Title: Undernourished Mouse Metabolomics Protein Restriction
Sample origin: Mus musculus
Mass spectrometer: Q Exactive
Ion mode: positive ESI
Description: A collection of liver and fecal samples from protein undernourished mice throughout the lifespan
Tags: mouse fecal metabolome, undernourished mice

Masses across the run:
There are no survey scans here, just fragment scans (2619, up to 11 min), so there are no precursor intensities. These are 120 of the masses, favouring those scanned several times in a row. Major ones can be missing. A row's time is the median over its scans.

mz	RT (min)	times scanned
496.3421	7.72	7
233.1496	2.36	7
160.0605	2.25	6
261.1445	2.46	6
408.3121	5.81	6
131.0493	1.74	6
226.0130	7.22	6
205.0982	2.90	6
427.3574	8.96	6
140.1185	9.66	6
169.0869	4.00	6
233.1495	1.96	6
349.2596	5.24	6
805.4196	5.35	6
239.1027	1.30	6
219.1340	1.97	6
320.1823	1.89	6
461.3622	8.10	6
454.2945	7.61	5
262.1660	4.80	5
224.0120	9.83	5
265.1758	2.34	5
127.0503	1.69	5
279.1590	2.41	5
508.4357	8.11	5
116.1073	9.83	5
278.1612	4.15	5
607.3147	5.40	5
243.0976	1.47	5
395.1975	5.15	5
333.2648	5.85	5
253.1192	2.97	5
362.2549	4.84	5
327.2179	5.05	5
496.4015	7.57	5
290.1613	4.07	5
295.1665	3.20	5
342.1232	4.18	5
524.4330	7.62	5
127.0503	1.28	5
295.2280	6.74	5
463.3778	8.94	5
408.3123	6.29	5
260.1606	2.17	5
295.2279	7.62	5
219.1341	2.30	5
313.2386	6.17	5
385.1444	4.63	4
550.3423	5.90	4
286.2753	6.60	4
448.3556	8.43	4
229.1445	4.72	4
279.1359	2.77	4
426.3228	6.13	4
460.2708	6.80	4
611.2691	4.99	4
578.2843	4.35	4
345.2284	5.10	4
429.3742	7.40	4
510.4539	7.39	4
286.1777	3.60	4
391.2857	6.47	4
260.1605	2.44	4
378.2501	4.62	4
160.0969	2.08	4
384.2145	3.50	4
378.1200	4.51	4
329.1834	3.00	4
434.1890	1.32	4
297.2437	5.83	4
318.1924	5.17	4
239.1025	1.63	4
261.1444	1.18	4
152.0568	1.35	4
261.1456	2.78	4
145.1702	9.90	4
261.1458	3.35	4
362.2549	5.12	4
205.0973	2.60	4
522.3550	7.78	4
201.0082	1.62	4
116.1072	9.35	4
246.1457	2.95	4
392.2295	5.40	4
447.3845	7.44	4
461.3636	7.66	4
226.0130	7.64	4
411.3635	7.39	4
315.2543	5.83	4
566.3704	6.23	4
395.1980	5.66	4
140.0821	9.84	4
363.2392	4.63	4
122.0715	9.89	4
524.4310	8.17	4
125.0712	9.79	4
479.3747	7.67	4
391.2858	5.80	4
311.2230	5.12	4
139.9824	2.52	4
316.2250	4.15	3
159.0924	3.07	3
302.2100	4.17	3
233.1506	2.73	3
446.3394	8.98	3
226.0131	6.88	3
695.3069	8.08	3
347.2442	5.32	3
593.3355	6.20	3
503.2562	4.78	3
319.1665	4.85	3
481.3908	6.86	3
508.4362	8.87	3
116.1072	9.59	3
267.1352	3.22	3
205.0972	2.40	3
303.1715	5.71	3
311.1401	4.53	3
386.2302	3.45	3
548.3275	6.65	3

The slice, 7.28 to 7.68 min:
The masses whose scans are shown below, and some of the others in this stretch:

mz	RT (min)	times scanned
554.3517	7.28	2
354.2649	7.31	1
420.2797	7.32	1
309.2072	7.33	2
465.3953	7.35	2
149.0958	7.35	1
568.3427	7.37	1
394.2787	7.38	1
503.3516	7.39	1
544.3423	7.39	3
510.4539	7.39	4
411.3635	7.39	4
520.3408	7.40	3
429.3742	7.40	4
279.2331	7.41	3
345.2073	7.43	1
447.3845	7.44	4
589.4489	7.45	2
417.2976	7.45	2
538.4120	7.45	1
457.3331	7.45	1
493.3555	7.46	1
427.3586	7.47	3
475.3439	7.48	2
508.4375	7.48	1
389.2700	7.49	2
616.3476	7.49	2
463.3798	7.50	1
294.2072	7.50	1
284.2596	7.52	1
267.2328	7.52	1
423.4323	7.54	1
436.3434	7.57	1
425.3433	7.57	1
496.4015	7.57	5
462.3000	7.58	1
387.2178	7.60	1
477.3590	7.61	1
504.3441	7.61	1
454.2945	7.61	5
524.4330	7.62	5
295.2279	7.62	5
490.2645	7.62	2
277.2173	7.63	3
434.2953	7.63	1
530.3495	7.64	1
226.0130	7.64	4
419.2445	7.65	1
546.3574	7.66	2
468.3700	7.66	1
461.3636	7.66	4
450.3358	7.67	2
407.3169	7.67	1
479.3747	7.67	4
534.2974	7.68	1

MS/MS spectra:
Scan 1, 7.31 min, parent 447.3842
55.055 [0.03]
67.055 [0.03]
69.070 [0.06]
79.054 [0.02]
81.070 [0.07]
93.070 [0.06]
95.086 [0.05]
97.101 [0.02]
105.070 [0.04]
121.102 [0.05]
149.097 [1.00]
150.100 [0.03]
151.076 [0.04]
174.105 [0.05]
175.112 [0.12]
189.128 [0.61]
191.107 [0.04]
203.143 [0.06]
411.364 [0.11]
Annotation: Tentative composition C29H51O3+. Another ion of the same compound would help confirm this.
Peak formulas, by exact mass: 411.364 C29H47O+; 203.143 C14H19O+; 189.128 C13H17O+; 175.112 C12H15O+; 151.076 C9H11O2+; 149.097 C10H13O+; 121.102 C9H13+; 95.086 C7H11+; 93.070 C7H9+; 81.070 C6H9+; 69.070 C5H9+

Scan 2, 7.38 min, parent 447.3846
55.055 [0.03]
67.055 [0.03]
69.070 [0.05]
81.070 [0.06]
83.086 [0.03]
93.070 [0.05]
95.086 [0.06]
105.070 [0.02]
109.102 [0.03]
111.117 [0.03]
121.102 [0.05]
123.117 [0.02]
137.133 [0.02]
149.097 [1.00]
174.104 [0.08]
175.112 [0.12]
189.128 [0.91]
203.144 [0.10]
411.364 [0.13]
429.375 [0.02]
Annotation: The ion is C29H51O3+. Class: Prenol lipids.
Peak formulas, by exact mass: 411.364 C29H47O+; 203.144 C14H19O+; 189.128 C13H17O+; 175.112 C12H15O+; 149.097 C10H13O+; 121.102 C9H13+; 95.086 C7H11+; 93.070 C7H9+; 81.070 C6H9+; 69.070 C5H9+

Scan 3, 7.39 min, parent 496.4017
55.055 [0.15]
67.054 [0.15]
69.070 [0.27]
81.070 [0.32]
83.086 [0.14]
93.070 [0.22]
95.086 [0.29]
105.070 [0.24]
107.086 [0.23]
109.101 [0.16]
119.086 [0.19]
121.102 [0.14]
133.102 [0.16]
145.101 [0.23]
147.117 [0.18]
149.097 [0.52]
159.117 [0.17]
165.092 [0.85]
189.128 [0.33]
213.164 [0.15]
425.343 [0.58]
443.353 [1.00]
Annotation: Ion C29H54NO5+, likely [M+NH4]+ of C29H50O5; structure open.
Peak formulas, by exact mass: 443.353 C29H47O3+; 425.343 C29H45O2+; 213.164 C16H21+; 189.128 C13H17O+; 165.092 C10H13O2+; 159.117 C12H15+; 149.097 C10H13O+; 147.117 C11H15+; 145.101 C11H13+; 133.102 C10H13+; 121.102 C9H13+; 119.086 C9H11+; 109.101 C8H13+; 107.086 C8H11+; 105.070 C8H9+; 95.086 C7H11+; 93.070 C7H9+; 83.086 C6H11+; 81.070 C6H9+; 69.070 C5H9+; 67.054 C5H7+; 55.055 C4H7+

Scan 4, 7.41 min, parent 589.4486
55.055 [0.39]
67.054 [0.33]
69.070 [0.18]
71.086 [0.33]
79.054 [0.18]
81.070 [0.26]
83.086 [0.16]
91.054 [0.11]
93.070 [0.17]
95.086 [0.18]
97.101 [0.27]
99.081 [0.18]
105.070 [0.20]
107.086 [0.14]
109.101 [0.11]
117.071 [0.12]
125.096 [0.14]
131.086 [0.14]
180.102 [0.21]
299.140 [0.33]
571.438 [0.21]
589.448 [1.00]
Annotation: The ion is C36H61O6+.
Peak formulas, by exact mass: 589.448 C36H61O6+ (precursor); 571.438 C36H59O5+; 131.086 C10H11+; 125.096 C8H13O+; 117.071 C9H9+; 109.101 C8H13+; 107.086 C8H11+; 105.070 C8H9+; 99.081 C6H11O+; 97.101 C7H13+; 95.086 C7H11+; 93.070 C7H9+; 91.054 C7H7+; 83.086 C6H11+; 81.070 C6H9+; 79.054 C6H7+; 71.086 C5H11+; 69.070 C5H9+; 67.054 C5H7+; 55.055 C4H7+

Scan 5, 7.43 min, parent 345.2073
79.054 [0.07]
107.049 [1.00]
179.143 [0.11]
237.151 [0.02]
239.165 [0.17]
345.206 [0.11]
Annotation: Ion C21H29O4+, likely [M+H]+ of C21H28O4; structure open.
Peak formulas, by exact mass: 345.206 C21H29O4+ (precursor); 239.165 C14H23O3+; 179.143 C12H19O+; 107.049 C7H7O+; 79.054 C6H7+

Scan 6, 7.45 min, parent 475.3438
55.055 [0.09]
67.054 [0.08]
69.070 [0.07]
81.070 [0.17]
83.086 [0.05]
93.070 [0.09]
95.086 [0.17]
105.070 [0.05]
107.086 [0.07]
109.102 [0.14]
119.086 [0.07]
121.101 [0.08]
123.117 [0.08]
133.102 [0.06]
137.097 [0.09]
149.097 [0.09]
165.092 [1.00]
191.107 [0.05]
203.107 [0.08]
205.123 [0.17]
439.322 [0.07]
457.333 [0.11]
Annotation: The ion is C29H47O5+. Another ion of the same compound would help confirm this.
Peak formulas, by exact mass: 457.333 C29H45O4+; 439.322 C29H43O3+; 205.123 C13H17O2+; 203.107 C13H15O2+; 191.107 C12H15O2+; 165.092 C10H13O2+; 149.097 C10H13O+; 137.097 C9H13O+; 133.102 C10H13+; 123.117 C9H15+; 121.101 C9H13+; 119.086 C9H11+; 109.102 C8H13+; 107.086 C8H11+; 105.070 C8H9+; 95.086 C7H11+; 93.070 C7H9+; 83.086 C6H11+; 81.070 C6H9+; 69.070 C5H9+; 67.054 C5H7+; 55.055 C4H7+

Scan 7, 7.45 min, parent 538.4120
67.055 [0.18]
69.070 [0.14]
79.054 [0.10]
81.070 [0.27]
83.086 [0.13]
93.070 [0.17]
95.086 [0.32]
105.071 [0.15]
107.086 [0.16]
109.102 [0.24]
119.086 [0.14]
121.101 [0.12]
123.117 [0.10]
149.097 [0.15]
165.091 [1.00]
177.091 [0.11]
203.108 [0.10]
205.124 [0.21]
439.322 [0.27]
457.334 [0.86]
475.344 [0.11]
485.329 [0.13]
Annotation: Ion C31H56NO6+, likely [M+NH4]+ of C31H52O6; structure open. Class: Prenol lipids.
Peak formulas, by exact mass: 475.344 C29H47O5+; 457.334 C29H45O4+; 439.322 C29H43O3+; 205.124 C13H17O2+; 203.108 C13H15O2+; 177.091 C11H13O2+; 165.091 C10H13O2+; 149.097 C10H13O+; 123.117 C9H15+; 121.101 C9H13+; 119.086 C9H11+; 109.102 C8H13+; 107.086 C8H11+; 105.071 C8H9+; 95.086 C7H11+; 93.070 C7H9+; 83.086 C6H11+; 81.070 C6H9+; 79.054 C6H7+; 69.070 C5H9+; 67.055 C5H7+

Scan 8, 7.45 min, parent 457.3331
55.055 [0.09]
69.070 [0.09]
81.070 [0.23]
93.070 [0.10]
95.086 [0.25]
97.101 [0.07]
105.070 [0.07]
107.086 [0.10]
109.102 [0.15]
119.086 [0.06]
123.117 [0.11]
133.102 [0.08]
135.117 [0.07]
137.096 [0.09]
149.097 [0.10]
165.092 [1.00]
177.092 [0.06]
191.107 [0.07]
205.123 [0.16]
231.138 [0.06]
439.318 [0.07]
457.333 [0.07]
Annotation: Tentatively CC(=CCCC(C)=CCCC1(C)CCc2c(C)c(O)c(C)c(C)c2O1)CCC=C(CO)CO or a related isomer (C29H44O4, [M+H]+). Class: Prenol lipids.
Peak formulas, by exact mass: 457.333 C29H45O4+ (precursor); 439.318 C29H43O3+; 231.138 C15H19O2+; 205.123 C13H17O2+; 191.107 C12H15O2+; 177.092 C11H13O2+; 165.092 C10H13O2+; 149.097 C10H13O+; 137.096 C9H13O+; 135.117 C10H15+; 133.102 C10H13+; 123.117 C9H15+; 119.086 C9H11+; 109.102 C8H13+; 107.086 C8H11+; 105.070 C8H9+; 97.101 C7H13+; 95.086 C7H11+; 93.070 C7H9+; 81.070 C6H9+; 69.070 C5H9+; 55.055 C4H7+
Candidates for C29H44O4 [M+H]+, with the chance of each: CC(=CCCC(C)=CCCC1(C)CCc2c(C)c(O)c(C)c(C)c2O1)CCC=C(CO)CO 15%; CC(=CCCC1(C)CCc2c(C)c(O)c(C)c(C)c2O1)CCC=C(C)CCCC(C)C(=O)O (in silico) 5%; none of these 80%

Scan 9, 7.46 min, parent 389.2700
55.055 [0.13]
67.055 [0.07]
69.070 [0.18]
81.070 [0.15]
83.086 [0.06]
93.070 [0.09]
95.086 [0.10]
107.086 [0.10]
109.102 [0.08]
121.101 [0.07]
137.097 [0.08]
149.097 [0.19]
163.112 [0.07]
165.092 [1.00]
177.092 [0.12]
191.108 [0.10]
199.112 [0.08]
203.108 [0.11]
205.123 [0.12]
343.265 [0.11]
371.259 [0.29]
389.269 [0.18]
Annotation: The ion is C24H37O4+. A better scan would help confirm this.
Peak formulas, by exact mass: 389.269 C24H37O4+ (precursor); 371.259 C24H35O3+; 343.265 C23H35O2+; 205.123 C13H17O2+; 203.108 C13H15O2+; 199.112 C14H15O+; 191.108 C12H15O2+; 177.092 C11H13O2+; 165.092 C10H13O2+; 163.112 C11H15O+; 149.097 C10H13O+; 137.097 C9H13O+; 121.101 C9H13+; 109.102 C8H13+; 107.086 C8H11+; 95.086 C7H11+; 93.070 C7H9+; 83.086 C6H11+; 81.070 C6H9+; 69.070 C5H9+; 67.055 C5H7+; 55.055 C4H7+

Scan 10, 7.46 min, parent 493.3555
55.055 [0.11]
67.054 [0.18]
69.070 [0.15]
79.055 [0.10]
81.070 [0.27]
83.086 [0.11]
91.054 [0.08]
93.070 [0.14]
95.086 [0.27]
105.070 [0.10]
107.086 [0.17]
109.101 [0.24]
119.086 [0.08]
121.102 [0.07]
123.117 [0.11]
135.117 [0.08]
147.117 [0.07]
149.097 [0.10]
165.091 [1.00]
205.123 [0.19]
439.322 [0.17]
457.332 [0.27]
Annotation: Ion C29H49O6+, likely [M+H]+ of C29H48O6; structure open. Class: Prenol lipids.
Peak formulas, by exact mass: 457.332 C29H45O4+; 439.322 C29H43O3+; 205.123 C13H17O2+; 165.091 C10H13O2+; 149.097 C10H13O+; 147.117 C11H15+; 135.117 C10H15+; 123.117 C9H15+; 121.102 C9H13+; 119.086 C9H11+; 109.101 C8H13+; 107.086 C8H11+; 105.070 C8H9+; 95.086 C7H11+; 93.070 C7H9+; 91.054 C7H7+; 83.086 C6H11+; 81.070 C6H9+; 79.055 C6H7+; 69.070 C5H9+; 67.054 C5H7+; 55.055 C4H7+

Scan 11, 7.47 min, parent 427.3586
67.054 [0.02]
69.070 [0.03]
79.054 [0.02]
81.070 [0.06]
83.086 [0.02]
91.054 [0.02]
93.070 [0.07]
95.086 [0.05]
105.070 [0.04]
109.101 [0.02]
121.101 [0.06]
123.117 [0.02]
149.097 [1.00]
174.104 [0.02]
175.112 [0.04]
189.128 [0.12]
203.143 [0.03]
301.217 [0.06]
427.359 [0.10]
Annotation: Tentative composition C29H47O2+.
Peak formulas, by exact mass: 427.359 C29H47O2+ (precursor); 301.217 C20H29O2+; 189.128 C13H17O+; 149.097 C10H13O+; 121.101 C9H13+; 95.086 C7H11+; 93.070 C7H9+; 81.070 C6H9+

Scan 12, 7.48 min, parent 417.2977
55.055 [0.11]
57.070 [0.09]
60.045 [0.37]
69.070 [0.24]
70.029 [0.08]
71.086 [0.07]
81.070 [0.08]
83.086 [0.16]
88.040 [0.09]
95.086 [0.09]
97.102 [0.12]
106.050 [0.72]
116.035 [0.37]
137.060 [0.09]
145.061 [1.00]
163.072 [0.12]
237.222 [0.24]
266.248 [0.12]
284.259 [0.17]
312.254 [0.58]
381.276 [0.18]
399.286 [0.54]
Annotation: Ion C21H41N2O6+, likely [M+H]+ of C21H40N2O6; structure open. Class: Carboxylic acids and derivatives. A better scan would help confirm this.
Peak formulas, by exact mass: 399.286 C21H39N2O5+; 381.276 C21H37N2O4+; 312.254 C18H34NO3+; 284.259 C17H34NO2+; 266.248 C17H32NO+; 237.222 C16H29O+; 163.072 C5H11N2O4+; 145.061 C5H9N2O3+; 137.060 C8H9O2+; 116.035 C4H6NO3+; 106.050 C3H8NO3+; 97.102 C7H13+; 95.086 C7H11+; 88.040 C3H6NO2+; 83.086 C6H11+; 81.070 C6H9+; 71.086 C5H11+; 70.029 C3H4NO+; 69.070 C5H9+; 60.045 C2H6NO+; 57.070 C4H9+; 55.055 C4H7+
Candidates for C21H40N2O6 [M+H]+, with the chance of each: CCCCCCCCCCCCCC(O)CC(=O)NCC(=O)NC(CO)C(=O)O (in silico) 12%; CC(C)CCCCCCCCCCC(O)CC(=O)NCC(=O)NC(CO)C(=O)O (in silico) 5%; none of these 83%

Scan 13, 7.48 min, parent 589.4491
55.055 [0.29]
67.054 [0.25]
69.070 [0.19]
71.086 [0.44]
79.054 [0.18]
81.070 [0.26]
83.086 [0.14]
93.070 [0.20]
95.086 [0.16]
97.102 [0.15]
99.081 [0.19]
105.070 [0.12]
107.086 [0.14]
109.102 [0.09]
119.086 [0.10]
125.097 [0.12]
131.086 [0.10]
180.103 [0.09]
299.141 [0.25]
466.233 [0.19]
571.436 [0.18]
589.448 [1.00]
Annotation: The ion is C36H61O6+.
Peak formulas, by exact mass: 589.448 C36H61O6+ (precursor); 571.436 C36H59O5+; 131.086 C10H11+; 125.097 C8H13O+; 119.086 C9H11+; 109.102 C8H13+; 107.086 C8H11+; 105.070 C8H9+; 99.081 C6H11O+; 97.102 C7H13+; 95.086 C7H11+; 93.070 C7H9+; 83.086 C6H11+; 81.070 C6H9+; 79.054 C6H7+; 71.086 C5H11+; 69.070 C5H9+; 67.054 C5H7+; 55.055 C4H7+

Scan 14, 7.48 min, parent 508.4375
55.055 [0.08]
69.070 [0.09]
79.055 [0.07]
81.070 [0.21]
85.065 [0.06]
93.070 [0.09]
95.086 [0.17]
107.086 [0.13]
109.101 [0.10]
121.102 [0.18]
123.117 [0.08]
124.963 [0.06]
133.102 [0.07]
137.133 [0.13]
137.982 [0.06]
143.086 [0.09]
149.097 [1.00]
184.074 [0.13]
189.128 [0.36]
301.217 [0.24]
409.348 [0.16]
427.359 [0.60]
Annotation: Tentative composition C31H58NO4+. A better scan would help confirm this.
Peak formulas, by exact mass: 427.359 C29H47O2+; 409.348 C29H45O+; 189.128 C13H17O+; 149.097 C10H13O+; 143.086 C11H11+; 137.133 C10H17+; 133.102 C10H13+; 123.117 C9H15+; 121.102 C9H13+; 109.101 C8H13+; 107.086 C8H11+; 95.086 C7H11+; 93.070 C7H9+; 85.065 C5H9O+; 81.070 C6H9+; 79.055 C6H7+; 69.070 C5H9+; 55.055 C4H7+

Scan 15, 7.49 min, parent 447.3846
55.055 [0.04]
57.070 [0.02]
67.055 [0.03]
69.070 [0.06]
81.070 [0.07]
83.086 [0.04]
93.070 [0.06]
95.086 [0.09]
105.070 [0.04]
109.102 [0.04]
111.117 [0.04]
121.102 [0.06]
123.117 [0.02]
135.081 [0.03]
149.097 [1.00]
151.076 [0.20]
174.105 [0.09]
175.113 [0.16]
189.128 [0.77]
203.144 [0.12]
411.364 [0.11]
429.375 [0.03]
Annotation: The ion is C29H51O3+. Class: Prenol lipids.
Peak formulas, by exact mass: 411.364 C29H47O+; 203.144 C14H19O+; 189.128 C13H17O+; 175.113 C12H15O+; 151.076 C9H11O2+; 149.097 C10H13O+; 121.102 C9H13+; 95.086 C7H11+; 93.070 C7H9+; 83.086 C6H11+; 81.070 C6H9+; 69.070 C5H9+

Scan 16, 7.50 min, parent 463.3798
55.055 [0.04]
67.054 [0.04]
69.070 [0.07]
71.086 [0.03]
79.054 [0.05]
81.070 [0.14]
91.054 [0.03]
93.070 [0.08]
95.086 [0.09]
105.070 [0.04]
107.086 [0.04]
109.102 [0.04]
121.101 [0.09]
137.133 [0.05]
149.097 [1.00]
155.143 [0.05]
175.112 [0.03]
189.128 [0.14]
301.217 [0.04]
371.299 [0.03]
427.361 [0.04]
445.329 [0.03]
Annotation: Ion C29H51O4+, likely [M+H]+ of C29H50O4; structure open. Class: Prenol lipids.
Peak formulas, by exact mass: 427.361 C29H47O2+; 189.128 C13H17O+; 155.143 C10H19O+; 149.097 C10H13O+; 137.133 C10H17+; 121.101 C9H13+; 107.086 C8H11+; 105.070 C8H9+; 95.086 C7H11+; 93.070 C7H9+; 81.070 C6H9+; 79.054 C6H7+; 69.070 C5H9+
Candidates for C29H50O4 [M+H]+, with the chance of each: CC1=C(C)C(=O)C(CCC(C)(O)CCCC(C)CCCC(C)CCCC(C)CO)=C(C)C1=O 6%; Cc1c(C)c2c(c(C)c1O)CCC(C)(CCCC(C)CC(O)CC(C)CCCC(C)(C)O)O2 4%; Cc1cc(C)c2c(c1C)OC(C)(CCCC(C)CCCC(C)(O)CCC(O)C(C)(C)O)CC2 (in silico) 4%; Cc1c(C)c2c(c(C)c1O)CCC(C)(CCCC(C)CCCC(C)(O)CCCC(C)(C)O)O2 4%; none of these 82%

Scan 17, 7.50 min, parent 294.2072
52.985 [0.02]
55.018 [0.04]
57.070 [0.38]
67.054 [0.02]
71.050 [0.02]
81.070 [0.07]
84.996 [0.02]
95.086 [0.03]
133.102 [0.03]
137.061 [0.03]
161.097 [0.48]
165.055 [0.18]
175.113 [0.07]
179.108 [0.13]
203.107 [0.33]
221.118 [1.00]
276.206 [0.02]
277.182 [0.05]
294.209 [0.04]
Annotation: The ion is C17H28NO3+. Class: Benzene and substituted derivatives.
Peak formulas, by exact mass: 294.209 C17H28NO3+ (precursor); 277.182 C17H25O3+; 221.118 C13H17O3+; 179.108 C11H15O2+; 175.113 C12H15O+; 165.055 C9H9O3+; 161.097 C11H13O+; 81.070 C6H9+; 57.070 C4H9+; 55.018 C3H3O+

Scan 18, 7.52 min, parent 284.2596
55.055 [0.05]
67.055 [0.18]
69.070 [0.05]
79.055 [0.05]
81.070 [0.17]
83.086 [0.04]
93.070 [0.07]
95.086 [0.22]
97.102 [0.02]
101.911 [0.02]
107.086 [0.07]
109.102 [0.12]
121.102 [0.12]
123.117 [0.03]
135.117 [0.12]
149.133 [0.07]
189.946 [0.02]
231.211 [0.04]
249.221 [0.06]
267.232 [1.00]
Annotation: The ion is C17H34NO2+.
Peak formulas, by exact mass: 267.232 C17H31O2+; 249.221 C17H29O+; 149.133 C11H17+; 135.117 C10H15+; 121.102 C9H13+; 109.102 C8H13+; 107.086 C8H11+; 95.086 C7H11+; 93.070 C7H9+; 83.086 C6H11+; 81.070 C6H9+; 79.055 C6H7+; 69.070 C5H9+; 67.055 C5H7+; 55.055 C4H7+

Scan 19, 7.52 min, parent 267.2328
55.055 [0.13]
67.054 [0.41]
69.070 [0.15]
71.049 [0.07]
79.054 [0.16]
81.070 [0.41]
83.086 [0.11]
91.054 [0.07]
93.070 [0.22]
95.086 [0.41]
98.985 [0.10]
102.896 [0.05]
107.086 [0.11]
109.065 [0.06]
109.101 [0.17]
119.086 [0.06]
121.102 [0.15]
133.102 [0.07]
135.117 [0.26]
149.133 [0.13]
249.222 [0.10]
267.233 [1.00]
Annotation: The ion is C17H31O2+.
Peak formulas, by exact mass: 267.233 C17H31O2+ (precursor); 249.222 C17H29O+; 149.133 C11H17+; 135.117 C10H15+; 133.102 C10H13+; 121.102 C9H13+; 119.086 C9H11+; 109.101 C8H13+; 109.065 C7H9O+; 107.086 C8H11+; 95.086 C7H11+; 93.070 C7H9+; 91.054 C7H7+; 83.086 C6H11+; 81.070 C6H9+; 79.054 C6H7+; 71.049 C4H7O+; 69.070 C5H9+; 67.054 C5H7+; 55.055 C4H7+

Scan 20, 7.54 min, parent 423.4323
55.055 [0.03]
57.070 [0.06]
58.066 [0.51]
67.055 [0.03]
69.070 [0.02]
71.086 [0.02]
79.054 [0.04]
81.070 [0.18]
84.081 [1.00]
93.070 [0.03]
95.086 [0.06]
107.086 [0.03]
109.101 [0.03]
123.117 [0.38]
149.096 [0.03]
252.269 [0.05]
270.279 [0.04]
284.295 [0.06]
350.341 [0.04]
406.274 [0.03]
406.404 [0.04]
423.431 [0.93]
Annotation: Likely N-(2,2,6,6-tetramethylpiperidin-4-yl)octadecanamide, CCCCCCCCCCCCCCCCCC(=O)NC1CC(C)(C)NC(C)(C)C1 or a close isomer (C27H54N2O, [M+H]+). Class: Fatty Acyls.
Peak formulas, by exact mass: 423.431 C27H55N2O+ (precursor); 406.404 C27H52NO+; 350.341 C23H44NO+; 284.295 C18H38NO+; 252.269 C17H34N+; 123.117 C9H15+; 95.086 C7H11+; 84.081 C5H10N+; 81.070 C6H9+; 58.066 C3H8N+; 57.070 C4H9+

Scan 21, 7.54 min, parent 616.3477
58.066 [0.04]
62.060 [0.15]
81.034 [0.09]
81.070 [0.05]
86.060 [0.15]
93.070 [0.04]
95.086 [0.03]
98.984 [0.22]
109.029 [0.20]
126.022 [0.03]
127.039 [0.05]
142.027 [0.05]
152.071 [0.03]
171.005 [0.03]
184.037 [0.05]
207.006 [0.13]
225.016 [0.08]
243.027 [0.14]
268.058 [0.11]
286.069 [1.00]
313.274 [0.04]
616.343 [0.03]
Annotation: Tentative composition C27H55NO12P+.
Peak formulas, by exact mass: 616.343 C27H55NO12P+ (precursor); 313.274 C19H37O3+; 268.058 C8H15NO7P+; 243.027 C6H12O8P+; 225.016 C6H10O7P+; 207.006 C6H8O6P+; 184.037 C4H11NO5P+; 142.027 C2H9NO4P+; 127.039 C6H7O3+; 109.029 C6H5O2+; 98.984 H4O4P+; 86.060 C4H8NO+; 81.070 C6H9+; 81.034 C5H5O+; 62.060 C2H8NO+

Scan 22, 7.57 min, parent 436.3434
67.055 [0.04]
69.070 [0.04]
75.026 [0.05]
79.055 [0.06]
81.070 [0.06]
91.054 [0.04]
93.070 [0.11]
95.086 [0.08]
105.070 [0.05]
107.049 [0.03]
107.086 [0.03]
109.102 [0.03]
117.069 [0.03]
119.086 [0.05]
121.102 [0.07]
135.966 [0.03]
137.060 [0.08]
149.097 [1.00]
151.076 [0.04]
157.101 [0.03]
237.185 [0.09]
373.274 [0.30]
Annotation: The ion is C26H46NO4+.
Peak formulas, by exact mass: 373.274 C24H37O3+; 237.185 C15H25O2+; 151.076 C9H11O2+; 149.097 C10H13O+; 137.060 C8H9O2+; 121.102 C9H13+; 119.086 C9H11+; 105.070 C8H9+; 95.086 C7H11+; 93.070 C7H9+; 81.070 C6H9+; 79.055 C6H7+; 67.055 C5H7+

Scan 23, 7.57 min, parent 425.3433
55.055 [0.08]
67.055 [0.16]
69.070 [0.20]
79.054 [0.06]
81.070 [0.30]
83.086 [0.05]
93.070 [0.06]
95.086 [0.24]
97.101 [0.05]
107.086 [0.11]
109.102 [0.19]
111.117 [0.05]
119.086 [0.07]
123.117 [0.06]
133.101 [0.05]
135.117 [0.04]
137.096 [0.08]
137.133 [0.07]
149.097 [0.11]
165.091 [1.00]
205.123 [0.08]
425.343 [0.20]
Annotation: Ion C29H45O2+, likely [M+H]+ of C29H44O2; structure open. Class: Prenol lipids.
Peak formulas, by exact mass: 425.343 C29H45O2+ (precursor); 205.123 C13H17O2+; 165.091 C10H13O2+; 149.097 C10H13O+; 137.133 C10H17+; 137.096 C9H13O+; 135.117 C10H15+; 133.101 C10H13+; 123.117 C9H15+; 119.086 C9H11+; 111.117 C8H15+; 109.102 C8H13+; 107.086 C8H11+; 97.101 C7H13+; 95.086 C7H11+; 93.070 C7H9+; 83.086 C6H11+; 81.070 C6H9+; 79.054 C6H7+; 69.070 C5H9+; 67.055 C5H7+; 55.055 C4H7+
Candidates for C29H44O2 [M+H]+, with the chance of each: alpha-Tocotrienol, CC(C)=CCCC(C)=CCCC(C)=CCCC1(C)CCc2c(C)c(O)c(C)c(C)c2O1 52%; C=CC(=C(C)CCC=C(C)CCCC(C)C)C1(C)CCc2c(C)c(O)c(C)c(C)c2O1 3%; none of these 45%

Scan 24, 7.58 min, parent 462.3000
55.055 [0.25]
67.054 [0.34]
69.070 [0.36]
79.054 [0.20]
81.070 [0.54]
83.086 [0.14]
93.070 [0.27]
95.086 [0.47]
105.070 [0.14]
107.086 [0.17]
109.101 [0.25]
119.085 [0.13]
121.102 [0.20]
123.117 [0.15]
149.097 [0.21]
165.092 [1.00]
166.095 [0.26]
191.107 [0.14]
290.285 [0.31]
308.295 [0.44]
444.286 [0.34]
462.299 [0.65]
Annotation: Tentative composition C23H45NO6P+. Another ion of the same compound would help confirm this.
Peak formulas, by exact mass: 462.299 C23H45NO6P+ (precursor); 444.286 C23H43NO5P+; 308.295 C20H38NO+; 290.285 C20H36N+; 191.107 C12H15O2+; 165.092 C10H13O2+; 149.097 C10H13O+; 123.117 C9H15+; 121.102 C9H13+; 119.085 C9H11+; 109.101 C8H13+; 107.086 C8H11+; 105.070 C8H9+; 95.086 C7H11+; 93.070 C7H9+; 83.086 C6H11+; 81.070 C6H9+; 79.054 C6H7+; 69.070 C5H9+; 67.054 C5H7+; 55.055 C4H7+

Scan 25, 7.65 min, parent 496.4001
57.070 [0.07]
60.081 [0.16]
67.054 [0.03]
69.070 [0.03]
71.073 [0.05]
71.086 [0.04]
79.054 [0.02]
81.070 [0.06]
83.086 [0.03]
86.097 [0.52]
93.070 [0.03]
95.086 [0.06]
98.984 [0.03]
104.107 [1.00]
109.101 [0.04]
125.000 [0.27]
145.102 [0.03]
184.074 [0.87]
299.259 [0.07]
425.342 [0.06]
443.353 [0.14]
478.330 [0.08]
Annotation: Fragments with one fitting formula: 104.107 C5H14NO+, 95.086 C7H11+, 86.097 C5H12N+, 81.070 C6H9+, 60.081 C3H10N+, 57.070 C4H9+.

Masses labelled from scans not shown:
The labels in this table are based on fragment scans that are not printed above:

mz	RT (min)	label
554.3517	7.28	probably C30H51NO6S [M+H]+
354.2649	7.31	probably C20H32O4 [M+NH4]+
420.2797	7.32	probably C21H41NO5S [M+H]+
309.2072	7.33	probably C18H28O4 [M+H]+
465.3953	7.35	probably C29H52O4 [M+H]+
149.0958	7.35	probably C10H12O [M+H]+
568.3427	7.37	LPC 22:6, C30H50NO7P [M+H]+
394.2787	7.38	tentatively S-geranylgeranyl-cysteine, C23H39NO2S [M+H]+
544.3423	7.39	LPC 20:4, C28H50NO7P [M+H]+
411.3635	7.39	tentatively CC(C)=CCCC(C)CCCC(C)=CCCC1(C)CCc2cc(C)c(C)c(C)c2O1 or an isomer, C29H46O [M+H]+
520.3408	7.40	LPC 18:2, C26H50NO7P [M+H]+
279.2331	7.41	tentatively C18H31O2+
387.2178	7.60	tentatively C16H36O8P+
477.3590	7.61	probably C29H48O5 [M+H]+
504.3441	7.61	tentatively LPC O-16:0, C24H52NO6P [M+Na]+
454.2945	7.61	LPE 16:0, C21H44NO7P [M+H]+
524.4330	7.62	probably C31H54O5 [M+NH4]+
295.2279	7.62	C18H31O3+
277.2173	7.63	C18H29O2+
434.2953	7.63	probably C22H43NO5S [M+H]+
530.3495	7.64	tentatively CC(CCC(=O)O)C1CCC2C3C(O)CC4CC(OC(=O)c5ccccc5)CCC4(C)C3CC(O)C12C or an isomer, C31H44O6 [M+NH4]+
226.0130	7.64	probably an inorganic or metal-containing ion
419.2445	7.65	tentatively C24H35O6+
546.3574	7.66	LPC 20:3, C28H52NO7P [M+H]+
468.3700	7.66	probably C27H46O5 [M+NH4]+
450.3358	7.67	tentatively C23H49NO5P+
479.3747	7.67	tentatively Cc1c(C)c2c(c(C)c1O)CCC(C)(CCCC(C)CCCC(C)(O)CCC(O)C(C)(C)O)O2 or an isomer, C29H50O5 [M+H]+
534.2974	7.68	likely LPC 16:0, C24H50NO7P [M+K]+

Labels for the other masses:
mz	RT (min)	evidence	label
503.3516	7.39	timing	probably [M+K]+ of the molecule that gives 465.3953 (C29H52O4)
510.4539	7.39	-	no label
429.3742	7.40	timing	probably [M+H-2H2O]+ of the molecule that gives 465.3953 (C29H52O4)
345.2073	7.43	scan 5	probably C21H28O4 [M+H]+
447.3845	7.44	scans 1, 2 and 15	tentatively C29H51O3+
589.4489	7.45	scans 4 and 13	C36H61O6+
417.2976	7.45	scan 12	probably C21H40N2O6 [M+H]+
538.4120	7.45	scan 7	probably C31H52O6 [M+NH4]+
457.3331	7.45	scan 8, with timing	tentatively CC(=CCCC(C)=CCCC1(C)CCc2c(C)c(O)c(C)c(C)c2O1)CCC=C(CO)CO or an isomer, C29H44O4 [M+H]+, though it may just be [M+H-2H2O]+ of the molecule that gives 493.3555 (C29H48O6)
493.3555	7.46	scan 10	probably C29H48O6 [M+H]+
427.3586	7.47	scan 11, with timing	probably [M+H-2H2O]+ of the molecule that gives 463.3798 (C29H50O4)
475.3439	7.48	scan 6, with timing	probably [M+H-H2O]+ of the molecule that gives 493.3555 (C29H48O6)
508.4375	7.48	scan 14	tentatively C31H58NO4+
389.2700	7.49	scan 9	probably C24H37O4+
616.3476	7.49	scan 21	tentatively C27H55NO12P+
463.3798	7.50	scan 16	probably C29H50O4 [M+H]+
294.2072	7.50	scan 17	C17H28NO3+
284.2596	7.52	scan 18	C17H34NO2+
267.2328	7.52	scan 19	C17H31O2+
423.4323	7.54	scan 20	likely N-(2,2,6,6-tetramethylpiperidin-4-yl)octadecanamide or an isomer, C27H54N2O [M+H]+, usually a lab contaminant
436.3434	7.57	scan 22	C26H46NO4+
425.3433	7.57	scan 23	probably C29H44O2 [M+H]+
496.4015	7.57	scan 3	probably C29H50O5 [M+NH4]+
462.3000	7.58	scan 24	tentatively C23H45NO6P+
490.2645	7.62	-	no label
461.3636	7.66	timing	probably [M+H-H2O]+ of the molecule that gives 479.3747 (C29H50O5)
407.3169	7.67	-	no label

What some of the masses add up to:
- At 7.35 min, 3 masses probably come from one molecule, C29H52O4: 465.3953 [M+H]+, 503.3516 [M+K]+ and 429.3742 [M+H-2H2O]+.
- At 7.46 min, 2 masses probably come from one molecule, C29H48O6: 493.3555 [M+H]+ and 475.3439 [M+H-H2O]+.
- At 7.50 min, 2 masses probably come from one molecule, C29H50O4: 463.3798 [M+H]+ and 427.3586 [M+H-2H2O]+.
- At 7.67 min, 2 masses probably come from one molecule, tentatively Cc1c(C)c2c(c(C)c1O)CCC(C)(CCCC(C)CCCC(C)(O)CCC(O)C(C)(C)O)O2 or an isomer (C29H50O5): 479.3747 [M+H]+ and 461.3636 [M+H-H2O]+.